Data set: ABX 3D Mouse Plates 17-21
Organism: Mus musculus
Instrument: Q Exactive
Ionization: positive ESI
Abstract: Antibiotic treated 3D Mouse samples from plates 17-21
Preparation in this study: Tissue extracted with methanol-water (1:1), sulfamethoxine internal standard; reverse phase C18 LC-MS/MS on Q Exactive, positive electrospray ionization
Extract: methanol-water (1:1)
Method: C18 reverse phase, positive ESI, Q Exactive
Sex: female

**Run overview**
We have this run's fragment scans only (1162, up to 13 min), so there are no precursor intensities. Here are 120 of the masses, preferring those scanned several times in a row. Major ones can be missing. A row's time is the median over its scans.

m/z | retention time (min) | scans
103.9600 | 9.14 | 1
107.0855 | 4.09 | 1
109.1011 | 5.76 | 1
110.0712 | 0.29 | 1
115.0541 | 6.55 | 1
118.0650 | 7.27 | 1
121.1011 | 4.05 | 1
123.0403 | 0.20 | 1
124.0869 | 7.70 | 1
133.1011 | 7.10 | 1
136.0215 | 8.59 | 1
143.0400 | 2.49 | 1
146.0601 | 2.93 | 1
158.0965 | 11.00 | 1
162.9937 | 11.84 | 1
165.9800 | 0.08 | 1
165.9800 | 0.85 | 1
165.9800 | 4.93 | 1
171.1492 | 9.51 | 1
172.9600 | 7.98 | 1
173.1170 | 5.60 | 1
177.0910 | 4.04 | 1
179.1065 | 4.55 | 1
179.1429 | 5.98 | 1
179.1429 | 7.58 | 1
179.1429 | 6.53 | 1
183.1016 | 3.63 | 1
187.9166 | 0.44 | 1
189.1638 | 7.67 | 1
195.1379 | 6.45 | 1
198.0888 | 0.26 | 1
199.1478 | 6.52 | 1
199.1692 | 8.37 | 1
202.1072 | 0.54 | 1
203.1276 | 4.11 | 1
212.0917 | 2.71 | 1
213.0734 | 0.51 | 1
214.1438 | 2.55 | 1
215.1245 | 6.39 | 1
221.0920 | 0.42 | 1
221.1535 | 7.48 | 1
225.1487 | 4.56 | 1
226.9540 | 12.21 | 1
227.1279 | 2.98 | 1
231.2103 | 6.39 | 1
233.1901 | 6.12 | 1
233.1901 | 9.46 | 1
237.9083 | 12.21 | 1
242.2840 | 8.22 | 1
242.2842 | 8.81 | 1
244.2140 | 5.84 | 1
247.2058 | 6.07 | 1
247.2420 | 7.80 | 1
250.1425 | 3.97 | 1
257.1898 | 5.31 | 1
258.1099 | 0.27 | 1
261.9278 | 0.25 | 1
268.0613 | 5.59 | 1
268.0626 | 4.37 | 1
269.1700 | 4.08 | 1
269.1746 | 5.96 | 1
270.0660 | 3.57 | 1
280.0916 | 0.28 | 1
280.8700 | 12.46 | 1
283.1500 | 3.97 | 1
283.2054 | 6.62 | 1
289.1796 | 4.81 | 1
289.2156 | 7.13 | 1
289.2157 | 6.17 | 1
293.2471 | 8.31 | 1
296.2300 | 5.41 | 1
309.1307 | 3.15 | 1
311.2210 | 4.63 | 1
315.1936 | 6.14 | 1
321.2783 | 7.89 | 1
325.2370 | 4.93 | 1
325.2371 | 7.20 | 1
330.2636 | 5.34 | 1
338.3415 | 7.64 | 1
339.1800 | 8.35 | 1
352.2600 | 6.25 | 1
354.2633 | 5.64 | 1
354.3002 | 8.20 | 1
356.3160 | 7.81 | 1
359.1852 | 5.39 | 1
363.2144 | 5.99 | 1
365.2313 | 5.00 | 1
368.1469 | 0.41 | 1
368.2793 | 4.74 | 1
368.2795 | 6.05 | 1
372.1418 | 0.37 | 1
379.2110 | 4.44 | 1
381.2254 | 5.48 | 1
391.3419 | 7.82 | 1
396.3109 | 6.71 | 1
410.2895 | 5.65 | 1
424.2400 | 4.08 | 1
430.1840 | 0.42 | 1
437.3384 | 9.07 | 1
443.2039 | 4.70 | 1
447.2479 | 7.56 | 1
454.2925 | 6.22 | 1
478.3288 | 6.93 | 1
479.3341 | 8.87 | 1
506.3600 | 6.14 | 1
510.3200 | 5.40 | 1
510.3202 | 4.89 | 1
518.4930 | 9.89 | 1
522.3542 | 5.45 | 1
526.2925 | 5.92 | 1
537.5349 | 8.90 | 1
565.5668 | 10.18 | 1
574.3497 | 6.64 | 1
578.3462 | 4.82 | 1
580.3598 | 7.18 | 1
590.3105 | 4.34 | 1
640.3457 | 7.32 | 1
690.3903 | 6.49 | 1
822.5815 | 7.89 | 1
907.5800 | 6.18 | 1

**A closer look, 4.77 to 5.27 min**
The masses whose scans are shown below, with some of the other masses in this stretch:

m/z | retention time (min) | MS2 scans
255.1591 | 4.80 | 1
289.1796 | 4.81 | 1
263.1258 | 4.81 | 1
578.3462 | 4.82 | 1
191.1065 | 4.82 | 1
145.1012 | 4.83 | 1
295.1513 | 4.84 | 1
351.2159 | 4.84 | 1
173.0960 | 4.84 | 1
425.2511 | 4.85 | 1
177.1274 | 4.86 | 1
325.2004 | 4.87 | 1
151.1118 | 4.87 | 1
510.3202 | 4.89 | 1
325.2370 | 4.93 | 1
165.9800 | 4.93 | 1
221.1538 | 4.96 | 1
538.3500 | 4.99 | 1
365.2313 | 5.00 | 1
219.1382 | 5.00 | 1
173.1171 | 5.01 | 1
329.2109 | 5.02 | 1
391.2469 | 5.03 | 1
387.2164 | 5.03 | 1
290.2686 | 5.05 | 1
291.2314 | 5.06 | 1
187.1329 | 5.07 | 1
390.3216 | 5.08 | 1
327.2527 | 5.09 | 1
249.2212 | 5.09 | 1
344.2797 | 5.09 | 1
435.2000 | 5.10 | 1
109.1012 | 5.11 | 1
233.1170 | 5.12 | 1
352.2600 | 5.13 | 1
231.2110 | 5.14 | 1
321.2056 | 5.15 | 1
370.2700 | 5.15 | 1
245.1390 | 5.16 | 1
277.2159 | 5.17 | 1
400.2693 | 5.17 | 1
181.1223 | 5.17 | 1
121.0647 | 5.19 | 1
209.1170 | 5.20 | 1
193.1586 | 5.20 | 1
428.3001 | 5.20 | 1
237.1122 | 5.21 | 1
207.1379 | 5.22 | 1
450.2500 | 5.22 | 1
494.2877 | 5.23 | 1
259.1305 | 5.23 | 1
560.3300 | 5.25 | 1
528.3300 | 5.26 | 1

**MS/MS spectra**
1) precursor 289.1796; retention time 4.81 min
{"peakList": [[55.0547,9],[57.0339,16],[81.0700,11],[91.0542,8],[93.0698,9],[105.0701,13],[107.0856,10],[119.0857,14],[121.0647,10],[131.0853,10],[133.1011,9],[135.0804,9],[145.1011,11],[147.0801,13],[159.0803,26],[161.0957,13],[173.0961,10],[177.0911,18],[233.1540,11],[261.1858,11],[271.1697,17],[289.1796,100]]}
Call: Ion formula C18H25O3+; adduct and structure open. Estimated probability 1.00.
Peak assignments:
  55.0547 = C4H7+
  57.0339 = C3H5O+
  81.0700 = C6H9+
  91.0542 = C7H7+
  93.0698 = C7H9+
  105.0701 = C8H9+
  107.0856 = C8H11+
  119.0857 = C9H11+
  121.0647 = C8H9O+
  131.0853 = C10H11+
  133.1011 = C10H13+
  135.0804 = C9H11O+
  145.1011 = C11H13+
  147.0801 = C10H11O+
  159.0803 = C11H11O+
  161.0957 = C11H13O+
  173.0961 = C12H13O+
  177.0911 = C11H13O2+
  233.1540 = C15H21O2+
  261.1858 = C17H25O2+
  271.1697 = C18H23O2+
  289.1796 = C18H25O3+ precursor

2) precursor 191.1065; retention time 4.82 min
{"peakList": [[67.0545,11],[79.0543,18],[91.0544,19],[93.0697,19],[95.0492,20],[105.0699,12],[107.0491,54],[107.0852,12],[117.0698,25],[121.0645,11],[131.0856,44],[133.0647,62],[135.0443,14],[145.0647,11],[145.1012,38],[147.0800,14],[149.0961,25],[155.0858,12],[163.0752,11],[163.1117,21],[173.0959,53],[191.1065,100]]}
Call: Ion formula C12H15O2+; adduct and structure open. Estimated probability 1.00.
Peak assignments:
  67.0545 = C5H7+
  79.0543 = C6H7+
  91.0544 = C7H7+
  93.0697 = C7H9+
  95.0492 = C6H7O+
  105.0699 = C8H9+
  107.0491 = C7H7O+
  107.0852 = C8H11+
  117.0698 = C9H9+
  121.0645 = C8H9O+
  131.0856 = C10H11+
  133.0647 = C9H9O+
  135.0443 = C8H7O2+
  145.0647 = C10H9O+
  145.1012 = C11H13+
  147.0800 = C10H11O+
  149.0961 = C10H13O+
  155.0858 = C12H11+
  163.0752 = C10H11O2+
  163.1117 = C11H15O+
  173.0959 = C12H13O+
  191.1065 = C12H15O2+ precursor

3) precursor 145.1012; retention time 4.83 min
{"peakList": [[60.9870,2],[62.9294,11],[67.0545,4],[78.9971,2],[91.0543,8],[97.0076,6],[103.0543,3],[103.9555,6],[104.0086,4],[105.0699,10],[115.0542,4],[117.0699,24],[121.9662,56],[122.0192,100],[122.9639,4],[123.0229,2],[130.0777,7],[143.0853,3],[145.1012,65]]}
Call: Ion formula C11H13+; adduct and structure open. Possibly formed in the source. Some main peaks are unassigned, so the spectrum may be mixed.

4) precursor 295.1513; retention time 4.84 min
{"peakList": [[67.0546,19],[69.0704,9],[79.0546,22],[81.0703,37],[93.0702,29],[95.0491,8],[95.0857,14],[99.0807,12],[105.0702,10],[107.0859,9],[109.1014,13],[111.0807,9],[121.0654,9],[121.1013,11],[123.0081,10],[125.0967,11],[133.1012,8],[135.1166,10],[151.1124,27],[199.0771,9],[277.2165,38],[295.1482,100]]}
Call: Fragments with one fitting formula: 135.1166 C10H15+, 133.1012 C10H13+, 121.1013 C9H13+, 111.0807 C7H11O+, 109.1014 C8H13+, 107.0859 C8H11+, 105.0702 C8H9+, 99.0807 C6H11O+, 95.0857 C7H11+, 95.0491 C6H7O+, 93.0702 C7H9+, 81.0703 C6H9+, 79.0546 C6H7+, 69.0704 C5H9+, 67.0546 C5H7+. No formula scored well. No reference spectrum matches.

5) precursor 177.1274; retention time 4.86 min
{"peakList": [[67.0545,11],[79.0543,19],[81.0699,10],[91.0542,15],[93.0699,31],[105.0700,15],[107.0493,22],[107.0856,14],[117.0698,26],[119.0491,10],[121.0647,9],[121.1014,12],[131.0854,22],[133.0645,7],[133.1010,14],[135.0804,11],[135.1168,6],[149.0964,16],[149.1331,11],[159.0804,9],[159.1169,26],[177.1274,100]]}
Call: Ion formula C12H17O+; adduct and structure open. Estimated probability 1.00.
Peak assignments:
  67.0545 = C5H7+
  79.0543 = C6H7+
  81.0699 = C6H9+
  91.0542 = C7H7+
  93.0699 = C7H9+
  105.0700 = C8H9+
  107.0493 = C7H7O+
  107.0856 = C8H11+
  117.0698 = C9H9+
  119.0491 = C8H7O+
  121.0647 = C8H9O+
  121.1014 = C9H13+
  131.0854 = C10H11+
  133.0645 = C9H9O+
  133.1010 = C10H13+
  135.0804 = C9H11O+
  135.1168 = C10H15+
  149.0964 = C10H13O+
  149.1331 = C11H17+
  159.1169 = C12H15+
  177.1274 = C12H17O+ precursor

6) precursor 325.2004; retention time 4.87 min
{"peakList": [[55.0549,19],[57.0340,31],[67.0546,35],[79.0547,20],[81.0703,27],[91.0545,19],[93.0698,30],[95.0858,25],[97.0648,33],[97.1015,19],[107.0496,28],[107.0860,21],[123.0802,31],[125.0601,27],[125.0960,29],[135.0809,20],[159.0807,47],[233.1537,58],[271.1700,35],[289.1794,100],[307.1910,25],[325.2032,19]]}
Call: Ion formula C18H29O5+; adduct and structure open. Another ion of the same compound would help confirm this. Estimated probability 0.97.
Peak assignments:
  55.0549 = C4H7+
  57.0340 = C3H5O+
  67.0546 = C5H7+
  79.0547 = C6H7+
  81.0703 = C6H9+
  91.0545 = C7H7+
  93.0698 = C7H9+
  95.0858 = C7H11+
  97.0648 = C6H9O+
  97.1015 = C7H13+
  107.0496 = C7H7O+
  107.0860 = C8H11+
  123.0802 = C8H11O+
  125.0601 = C7H9O2+
  125.0960 = C8H13O+
  135.0809 = C9H11O+
  159.0807 = C11H11O+
  233.1537 = C15H21O2+
  271.1700 = C18H23O2+
  289.1794 = C18H25O3+
  307.1910 = C18H27O4+
  325.2032 = C18H29O5+ precursor

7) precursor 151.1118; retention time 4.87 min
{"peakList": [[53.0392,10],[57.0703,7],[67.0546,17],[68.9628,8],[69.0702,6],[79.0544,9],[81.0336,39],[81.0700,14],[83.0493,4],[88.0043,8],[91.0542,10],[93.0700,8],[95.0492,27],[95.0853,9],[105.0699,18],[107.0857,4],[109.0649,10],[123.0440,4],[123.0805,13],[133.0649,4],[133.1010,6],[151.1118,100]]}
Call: Ion formula C10H15O+; adduct and structure open. Estimated probability 1.00.
Peak assignments:
  53.0392 = C4H5+
  57.0703 = C4H9+
  67.0546 = C5H7+
  69.0702 = C5H9+
  79.0544 = C6H7+
  81.0336 = C5H5O+
  81.0700 = C6H9+
  83.0493 = C5H7O+
  91.0542 = C7H7+
  93.0700 = C7H9+
  95.0492 = C6H7O+
  95.0853 = C7H11+
  105.0699 = C8H9+
  107.0857 = C8H11+
  109.0649 = C7H9O+
  123.0805 = C8H11O+
  133.1010 = C10H13+
  151.1118 = C10H15O+ precursor

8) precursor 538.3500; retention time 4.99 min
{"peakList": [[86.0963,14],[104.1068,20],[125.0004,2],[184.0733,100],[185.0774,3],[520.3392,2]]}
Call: [M+H]+ of LPC 18:1;O, C26H52NO8P. Estimated probability 0.90.
Peak assignments:
  86.0963 = C5H12N+
  104.1068 = C5H14NO+
  184.0733 = C5H15NO4P+

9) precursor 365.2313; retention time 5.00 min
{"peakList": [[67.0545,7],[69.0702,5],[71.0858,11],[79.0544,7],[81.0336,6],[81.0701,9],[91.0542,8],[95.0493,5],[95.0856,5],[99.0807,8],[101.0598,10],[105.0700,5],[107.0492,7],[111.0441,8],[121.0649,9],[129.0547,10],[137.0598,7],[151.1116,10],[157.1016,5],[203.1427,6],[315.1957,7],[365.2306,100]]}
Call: Ion formula C21H33O5+; adduct and structure open. Estimated probability 0.99.
Peak assignments:
  67.0545 = C5H7+
  69.0702 = C5H9+
  71.0858 = C5H11+
  79.0544 = C6H7+
  81.0336 = C5H5O+
  81.0701 = C6H9+
  91.0542 = C7H7+
  95.0493 = C6H7O+
  95.0856 = C7H11+
  99.0807 = C6H11O+
  101.0598 = C5H9O2+
  105.0700 = C8H9+
  107.0492 = C7H7O+
  111.0441 = C6H7O2+
  121.0649 = C8H9O+
  129.0547 = C6H9O3+
  137.0598 = C8H9O2+
  151.1116 = C10H15O+
  157.1016 = C12H13+
  203.1427 = C14H19O+
  315.1957 = C20H27O3+
  365.2306 = C21H33O5+ precursor

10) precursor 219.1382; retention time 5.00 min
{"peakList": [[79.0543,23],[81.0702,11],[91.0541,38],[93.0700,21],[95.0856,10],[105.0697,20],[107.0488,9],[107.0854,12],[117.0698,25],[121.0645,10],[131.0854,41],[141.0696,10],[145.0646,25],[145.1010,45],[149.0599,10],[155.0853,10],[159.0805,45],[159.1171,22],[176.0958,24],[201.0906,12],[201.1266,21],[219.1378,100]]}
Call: Ion formula C14H19O2+; adduct and structure open. Estimated probability 0.99.
Peak assignments:
  79.0543 = C6H7+
  81.0702 = C6H9+
  91.0541 = C7H7+
  93.0700 = C7H9+
  95.0856 = C7H11+
  105.0697 = C8H9+
  107.0488 = C7H7O+
  107.0854 = C8H11+
  117.0698 = C9H9+
  121.0645 = C8H9O+
  131.0854 = C10H11+
  141.0696 = C11H9+
  145.0646 = C10H9O+
  145.1010 = C11H13+
  149.0599 = C9H9O2+
  155.0853 = C12H11+
  159.0805 = C11H11O+
  159.1171 = C12H15+
  201.1266 = C14H17O+
  219.1378 = C14H19O2+ precursor

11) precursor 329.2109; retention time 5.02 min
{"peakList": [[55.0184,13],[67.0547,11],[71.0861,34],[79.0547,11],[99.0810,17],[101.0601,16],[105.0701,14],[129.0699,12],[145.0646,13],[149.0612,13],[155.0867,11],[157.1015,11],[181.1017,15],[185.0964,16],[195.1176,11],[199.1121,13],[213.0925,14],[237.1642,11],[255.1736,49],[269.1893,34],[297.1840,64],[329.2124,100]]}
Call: Ion formula C21H29O3+; adduct and structure open. Estimated probability 0.97.
Peak assignments:
  55.0184 = C3H3O+
  67.0547 = C5H7+
  71.0861 = C5H11+
  79.0547 = C6H7+
  99.0810 = C6H11O+
  101.0601 = C5H9O2+
  105.0701 = C8H9+
  129.0699 = C10H9+
  145.0646 = C10H9O+
  157.1015 = C12H13+
  181.1017 = C14H13+
  185.0964 = C13H13O+
  195.1176 = C15H15+
  199.1121 = C14H15O+
  237.1642 = C18H21+
  255.1736 = C18H23O+
  269.1893 = C19H25O+
  297.1840 = C20H25O2+
  329.2124 = C21H29O3+ precursor

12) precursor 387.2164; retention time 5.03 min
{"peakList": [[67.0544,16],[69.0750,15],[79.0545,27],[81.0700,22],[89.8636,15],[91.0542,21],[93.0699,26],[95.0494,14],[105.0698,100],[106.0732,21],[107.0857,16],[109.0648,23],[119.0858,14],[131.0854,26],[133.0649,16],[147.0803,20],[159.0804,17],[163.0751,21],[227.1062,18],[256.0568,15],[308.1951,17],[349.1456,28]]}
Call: Likely formula C23H30O5 ([M+H]+, ion C23H31O5+). Estimated probability 0.77.
Possible structures for C23H30O5 [M+H]+ (probability):
  10% CC=CC=CC=CC(=O)OC1C=C2COC(=O)C2(O)C2(C)CCCC(C)(C)C12
  8% C=C(C=CC=CC=O)OC1C=C2COC(C=O)C2(O)C2(C)CCCC(C)(C)C12
  8% O=C(O)CCCC(O)C=CC=CC=CC=CC(O)C(O)CCc1ccccc1
  74% other
Peak assignments:
  67.0544 = C5H7+
  79.0545 = C6H7+
  81.0700 = C6H9+
  91.0542 = C7H7+
  93.0699 = C7H9+
  95.0494 = C6H7O+
  105.0698 = C8H9+
  107.0857 = C8H11+
  109.0648 = C7H9O+
  119.0858 = C9H11+
  131.0854 = C10H11+
  133.0649 = C9H9O+
  147.0803 = C10H11O+
  159.0804 = C11H11O+
  163.0751 = C10H11O2+
  227.1062 = C15H15O2+

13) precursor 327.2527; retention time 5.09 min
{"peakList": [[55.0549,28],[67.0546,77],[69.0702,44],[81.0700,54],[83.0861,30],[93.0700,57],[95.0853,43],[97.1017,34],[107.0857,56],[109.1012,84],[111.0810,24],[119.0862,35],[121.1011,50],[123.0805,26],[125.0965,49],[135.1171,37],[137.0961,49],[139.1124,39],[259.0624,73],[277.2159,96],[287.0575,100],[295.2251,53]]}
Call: Likely formula C19H34O4 ([M+H]+, ion C19H35O4+). Estimated probability 0.92. Class: Fatty Acyls.
Possible structures for C19H34O4 [M+H]+ (probability):
  12% CCCCCC(=O)CCCC(=O)CCCCCCCC(=O)OC (in silico)
  88% other
Peak assignments:
  55.0549 = C4H7+
  67.0546 = C5H7+
  69.0702 = C5H9+
  81.0700 = C6H9+
  83.0861 = C6H11+
  93.0700 = C7H9+
  95.0853 = C7H11+
  97.1017 = C7H13+
  107.0857 = C8H11+
  109.1012 = C8H13+
  111.0810 = C7H11O+
  119.0862 = C9H11+
  121.1011 = C9H13+
  123.0805 = C8H11O+
  125.0965 = C8H13O+
  135.1171 = C10H15+
  137.0961 = C9H13O+
  139.1124 = C9H15O+
  277.2159 = C18H29O2+

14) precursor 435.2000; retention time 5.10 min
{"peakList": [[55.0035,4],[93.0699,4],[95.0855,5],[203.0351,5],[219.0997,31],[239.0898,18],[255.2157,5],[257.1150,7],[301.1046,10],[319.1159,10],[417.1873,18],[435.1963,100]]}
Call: Likely formula C21H32O8 ([M+Na]+, ion C21H32NaO8+). A better scan would help confirm this. Estimated probability 0.80.
Peak assignments:
  93.0699 = C7H9+
  95.0855 = C7H11+
  219.0997 = C11H16NaO3+
  239.0898 = C10H16NaO5+
  257.1150 = C14H18NaO3+
  301.1046 = C15H18NaO5+
  319.1159 = C15H20NaO6+
  417.1873 = C21H30NaO7+
  435.1963 = C21H32NaO8+ precursor

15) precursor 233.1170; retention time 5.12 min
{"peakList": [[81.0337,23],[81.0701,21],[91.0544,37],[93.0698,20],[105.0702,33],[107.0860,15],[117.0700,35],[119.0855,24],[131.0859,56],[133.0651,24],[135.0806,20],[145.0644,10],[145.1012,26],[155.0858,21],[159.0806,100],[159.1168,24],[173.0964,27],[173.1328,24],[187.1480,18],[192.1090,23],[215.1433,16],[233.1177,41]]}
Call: Ion formula C14H17O3+; adduct and structure open. Estimated probability 1.00.
Peak assignments:
  81.0337 = C5H5O+
  81.0701 = C6H9+
  91.0544 = C7H7+
  93.0698 = C7H9+
  105.0702 = C8H9+
  107.0860 = C8H11+
  117.0700 = C9H9+
  119.0855 = C9H11+
  131.0859 = C10H11+
  133.0651 = C9H9O+
  135.0806 = C9H11O+
  145.0644 = C10H9O+
  145.1012 = C11H13+
  155.0858 = C12H11+
  159.0806 = C11H11O+
  159.1168 = C12H15+
  173.0964 = C12H13O+
  233.1177 = C14H17O3+ precursor

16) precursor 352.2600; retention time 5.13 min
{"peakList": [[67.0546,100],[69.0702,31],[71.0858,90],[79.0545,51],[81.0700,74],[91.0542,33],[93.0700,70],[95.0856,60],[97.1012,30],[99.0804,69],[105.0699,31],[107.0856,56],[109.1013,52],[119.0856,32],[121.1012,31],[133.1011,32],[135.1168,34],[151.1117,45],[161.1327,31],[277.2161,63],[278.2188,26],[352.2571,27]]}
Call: Fragments with one fitting formula: 161.1327 C12H17+, 151.1117 C10H15O+, 135.1168 C10H15+, 133.1011 C10H13+, 121.1012 C9H13+, 119.0856 C9H11+, 109.1013 C8H13+, 107.0856 C8H11+, 105.0699 C8H9+, 99.0804 C6H11O+, 97.1012 C7H13+, 95.0856 C7H11+, 93.0700 C7H9+, 91.0542 C7H7+, 81.0700 C6H9+, 79.0545 C6H7+, 71.0858 C5H11+, 69.0702 C5H9+, 67.0546 C5H7+. Tentative formulas, best first: C19H34N3O3+, score 0.23. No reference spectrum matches.

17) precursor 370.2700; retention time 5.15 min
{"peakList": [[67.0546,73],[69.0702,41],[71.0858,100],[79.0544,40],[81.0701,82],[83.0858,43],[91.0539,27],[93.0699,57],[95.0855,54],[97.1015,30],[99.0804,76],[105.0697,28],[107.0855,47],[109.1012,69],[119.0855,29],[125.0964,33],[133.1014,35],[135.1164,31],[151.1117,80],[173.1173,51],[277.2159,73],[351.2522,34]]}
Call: Ion C19H36N3O4+; neutral C19H35N3O4, RDBE 4; structure open.
Peak assignments:
  67.0546 = C5H7+
  69.0702 = C5H9+
  71.0858 = C5H11+
  79.0544 = C6H7+
  81.0701 = C6H9+
  83.0858 = C6H11+
  91.0539 = C7H7+
  93.0699 = C7H9+
  95.0855 = C7H11+
  97.1015 = C7H13+
  99.0804 = C6H11O+
  105.0697 = C8H9+
  107.0855 = C8H11+
  109.1012 = C8H13+
  119.0855 = C9H11+
  125.0964 = C8H13O+
  133.1014 = C10H13+
  135.1164 = C10H15+
  151.1117 = C10H15O+
  173.1173 = C9H17O3+
  277.2159 = C18H29O2+
  351.2522 = C19H33N3O3+•

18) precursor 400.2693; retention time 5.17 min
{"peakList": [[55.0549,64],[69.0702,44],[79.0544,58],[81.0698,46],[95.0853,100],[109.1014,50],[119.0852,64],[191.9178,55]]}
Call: Ion formula C21H38NO6+; adduct and structure open. Estimated probability 0.97.
Peak assignments:
  55.0549 = C4H7+
  69.0702 = C5H9+
  79.0544 = C6H7+
  81.0698 = C6H9+
  95.0853 = C7H11+
  109.1014 = C8H13+
  119.0852 = C9H11+

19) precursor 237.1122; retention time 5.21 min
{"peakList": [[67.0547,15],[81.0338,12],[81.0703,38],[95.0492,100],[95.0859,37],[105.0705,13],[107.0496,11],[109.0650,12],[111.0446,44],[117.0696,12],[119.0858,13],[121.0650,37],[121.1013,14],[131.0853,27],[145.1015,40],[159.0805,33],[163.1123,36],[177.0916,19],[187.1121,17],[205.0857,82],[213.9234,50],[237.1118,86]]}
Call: Likely formula C13H16O4 ([M+H]+, ion C13H17O4+). Estimated probability 0.82.
Peak assignments:
  67.0547 = C5H7+
  81.0338 = C5H5O+
  81.0703 = C6H9+
  95.0492 = C6H7O+
  95.0859 = C7H11+
  105.0705 = C8H9+
  107.0496 = C7H7O+
  109.0650 = C7H9O+
  111.0446 = C6H7O2+
  117.0696 = C9H9+
  119.0858 = C9H11+
  121.0650 = C8H9O+
  121.1013 = C9H13+
  131.0853 = C10H11+
  145.1015 = C11H13+
  159.0805 = C11H11O+
  163.1123 = C11H15O+
  177.0916 = C11H13O2+
  205.0857 = C12H13O3+
  237.1118 = C13H17O4+ precursor

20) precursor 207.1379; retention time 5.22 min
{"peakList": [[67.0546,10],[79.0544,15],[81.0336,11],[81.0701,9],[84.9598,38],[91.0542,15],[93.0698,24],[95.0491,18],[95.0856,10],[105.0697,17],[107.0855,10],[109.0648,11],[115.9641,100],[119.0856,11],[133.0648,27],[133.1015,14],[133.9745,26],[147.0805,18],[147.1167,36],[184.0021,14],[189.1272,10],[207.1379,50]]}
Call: Best ion formula, uncertain: C13H19O2+. Estimated probability 0.79.
Peak assignments:
  67.0546 = C5H7+
  79.0544 = C6H7+
  81.0336 = C5H5O+
  81.0701 = C6H9+
  91.0542 = C7H7+
  93.0698 = C7H9+
  95.0491 = C6H7O+
  95.0856 = C7H11+
  105.0697 = C8H9+
  107.0855 = C8H11+
  109.0648 = C7H9O+
  119.0856 = C9H11+
  133.0648 = C9H9O+
  133.1015 = C10H13+
  147.0805 = C10H11O+
  147.1167 = C11H15+
  189.1272 = C13H17O+
  207.1379 = C13H19O2+ precursor

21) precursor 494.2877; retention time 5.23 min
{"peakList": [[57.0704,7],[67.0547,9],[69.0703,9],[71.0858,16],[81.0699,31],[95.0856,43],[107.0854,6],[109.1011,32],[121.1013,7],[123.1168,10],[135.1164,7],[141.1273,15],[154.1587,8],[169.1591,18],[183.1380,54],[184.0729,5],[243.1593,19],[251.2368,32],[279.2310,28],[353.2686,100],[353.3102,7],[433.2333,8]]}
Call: Ion formula C23H45NO8P+; adduct and structure open. Estimated probability 0.99. Class: Glycerophospholipids.
Peak assignments:
  57.0704 = C4H9+
  67.0547 = C5H7+
  69.0703 = C5H9+
  71.0858 = C5H11+
  81.0699 = C6H9+
  95.0856 = C7H11+
  107.0854 = C8H11+
  109.1011 = C8H13+
  121.1013 = C9H13+
  123.1168 = C9H15+
  135.1164 = C10H15+
  141.1273 = C9H17O+
  154.1587 = C10H20N+
  169.1591 = C11H21O+
  183.1380 = C11H19O2+
  184.0729 = C5H15NO4P+
  243.1593 = C13H23O4+
  251.2368 = C17H31O+
  279.2310 = C18H31O2+
  353.2686 = C21H37O4+
  433.2333 = C21H38O7P+

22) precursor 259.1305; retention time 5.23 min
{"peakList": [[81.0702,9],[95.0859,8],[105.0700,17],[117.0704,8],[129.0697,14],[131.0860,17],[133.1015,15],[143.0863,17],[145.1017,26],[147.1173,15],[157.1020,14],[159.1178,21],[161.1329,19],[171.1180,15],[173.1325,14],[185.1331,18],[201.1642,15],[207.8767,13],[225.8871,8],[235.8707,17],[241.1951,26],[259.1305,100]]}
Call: Likely formula C14H20O3 ([M+Na]+, ion C14H20NaO3+). Estimated probability 0.76.
Peak assignments:
  81.0702 = C6H9+
  95.0859 = C7H11+
  105.0700 = C8H9+
  117.0704 = C9H9+
  129.0697 = C10H9+
  131.0860 = C10H11+
  133.1015 = C10H13+
  143.0863 = C11H11+
  145.1017 = C11H13+
  147.1173 = C11H15+
  157.1020 = C12H13+
  161.1329 = C12H17+
  173.1325 = C13H17+
  185.1331 = C14H17+
  259.1305 = C14H20NaO3+ precursor

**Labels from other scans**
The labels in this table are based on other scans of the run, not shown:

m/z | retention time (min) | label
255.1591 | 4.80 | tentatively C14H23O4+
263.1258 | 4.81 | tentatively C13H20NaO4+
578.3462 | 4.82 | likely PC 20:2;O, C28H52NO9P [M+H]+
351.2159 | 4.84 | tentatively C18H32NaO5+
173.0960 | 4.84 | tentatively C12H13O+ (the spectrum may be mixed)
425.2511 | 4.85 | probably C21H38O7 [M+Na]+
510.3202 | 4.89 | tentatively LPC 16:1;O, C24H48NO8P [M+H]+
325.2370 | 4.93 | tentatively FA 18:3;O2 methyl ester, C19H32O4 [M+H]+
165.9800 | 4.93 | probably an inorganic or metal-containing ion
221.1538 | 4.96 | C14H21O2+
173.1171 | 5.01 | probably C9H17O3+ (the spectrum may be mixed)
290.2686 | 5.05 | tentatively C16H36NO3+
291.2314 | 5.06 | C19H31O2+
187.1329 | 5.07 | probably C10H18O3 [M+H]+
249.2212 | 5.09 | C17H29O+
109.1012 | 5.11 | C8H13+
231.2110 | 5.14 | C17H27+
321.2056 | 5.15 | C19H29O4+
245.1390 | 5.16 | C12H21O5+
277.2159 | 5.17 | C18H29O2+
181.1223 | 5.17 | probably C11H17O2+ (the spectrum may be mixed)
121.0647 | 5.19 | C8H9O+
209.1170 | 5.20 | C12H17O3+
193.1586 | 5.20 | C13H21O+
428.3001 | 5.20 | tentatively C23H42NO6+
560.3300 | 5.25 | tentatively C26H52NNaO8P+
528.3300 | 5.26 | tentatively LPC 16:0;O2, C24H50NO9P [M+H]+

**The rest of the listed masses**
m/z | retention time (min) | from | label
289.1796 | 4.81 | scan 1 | C18H25O3+
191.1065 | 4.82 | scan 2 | C12H15O2+
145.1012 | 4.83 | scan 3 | probably C11H13+ (the spectrum may be mixed)
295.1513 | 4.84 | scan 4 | not assigned
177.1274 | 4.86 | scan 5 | C12H17O+
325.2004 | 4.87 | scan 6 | probably C18H29O5+
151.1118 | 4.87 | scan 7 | C10H15O+
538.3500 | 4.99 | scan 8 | LPC 18:1;O, C26H52NO8P [M+H]+
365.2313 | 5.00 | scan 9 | C21H33O5+
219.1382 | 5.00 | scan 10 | C14H19O2+
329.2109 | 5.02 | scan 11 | C21H29O3+
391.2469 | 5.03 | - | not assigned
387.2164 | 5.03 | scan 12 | probably C23H30O5 [M+H]+
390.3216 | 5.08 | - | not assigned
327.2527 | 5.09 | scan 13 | probably C19H34O4 [M+H]+
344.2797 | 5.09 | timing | probably [M+NH4]+ of the molecule that gives 327.2527 (C19H34O4)
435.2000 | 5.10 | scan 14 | probably C21H32O8 [M+Na]+
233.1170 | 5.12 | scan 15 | C14H17O3+
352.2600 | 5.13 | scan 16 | not assigned
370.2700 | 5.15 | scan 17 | C19H36N3O4+
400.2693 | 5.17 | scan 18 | C21H38NO6+
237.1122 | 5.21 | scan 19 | probably C13H16O4 [M+H]+
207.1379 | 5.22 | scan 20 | tentatively C13H19O2+
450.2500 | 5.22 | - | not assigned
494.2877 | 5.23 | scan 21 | C23H45NO8P+
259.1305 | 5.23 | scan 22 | probably C14H20O3 [M+Na]+

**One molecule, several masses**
- At 5.09 min, 2 masses probably come from one molecule, C19H34O4: 327.2527 [M+H]+ and 344.2797 [M+NH4]+.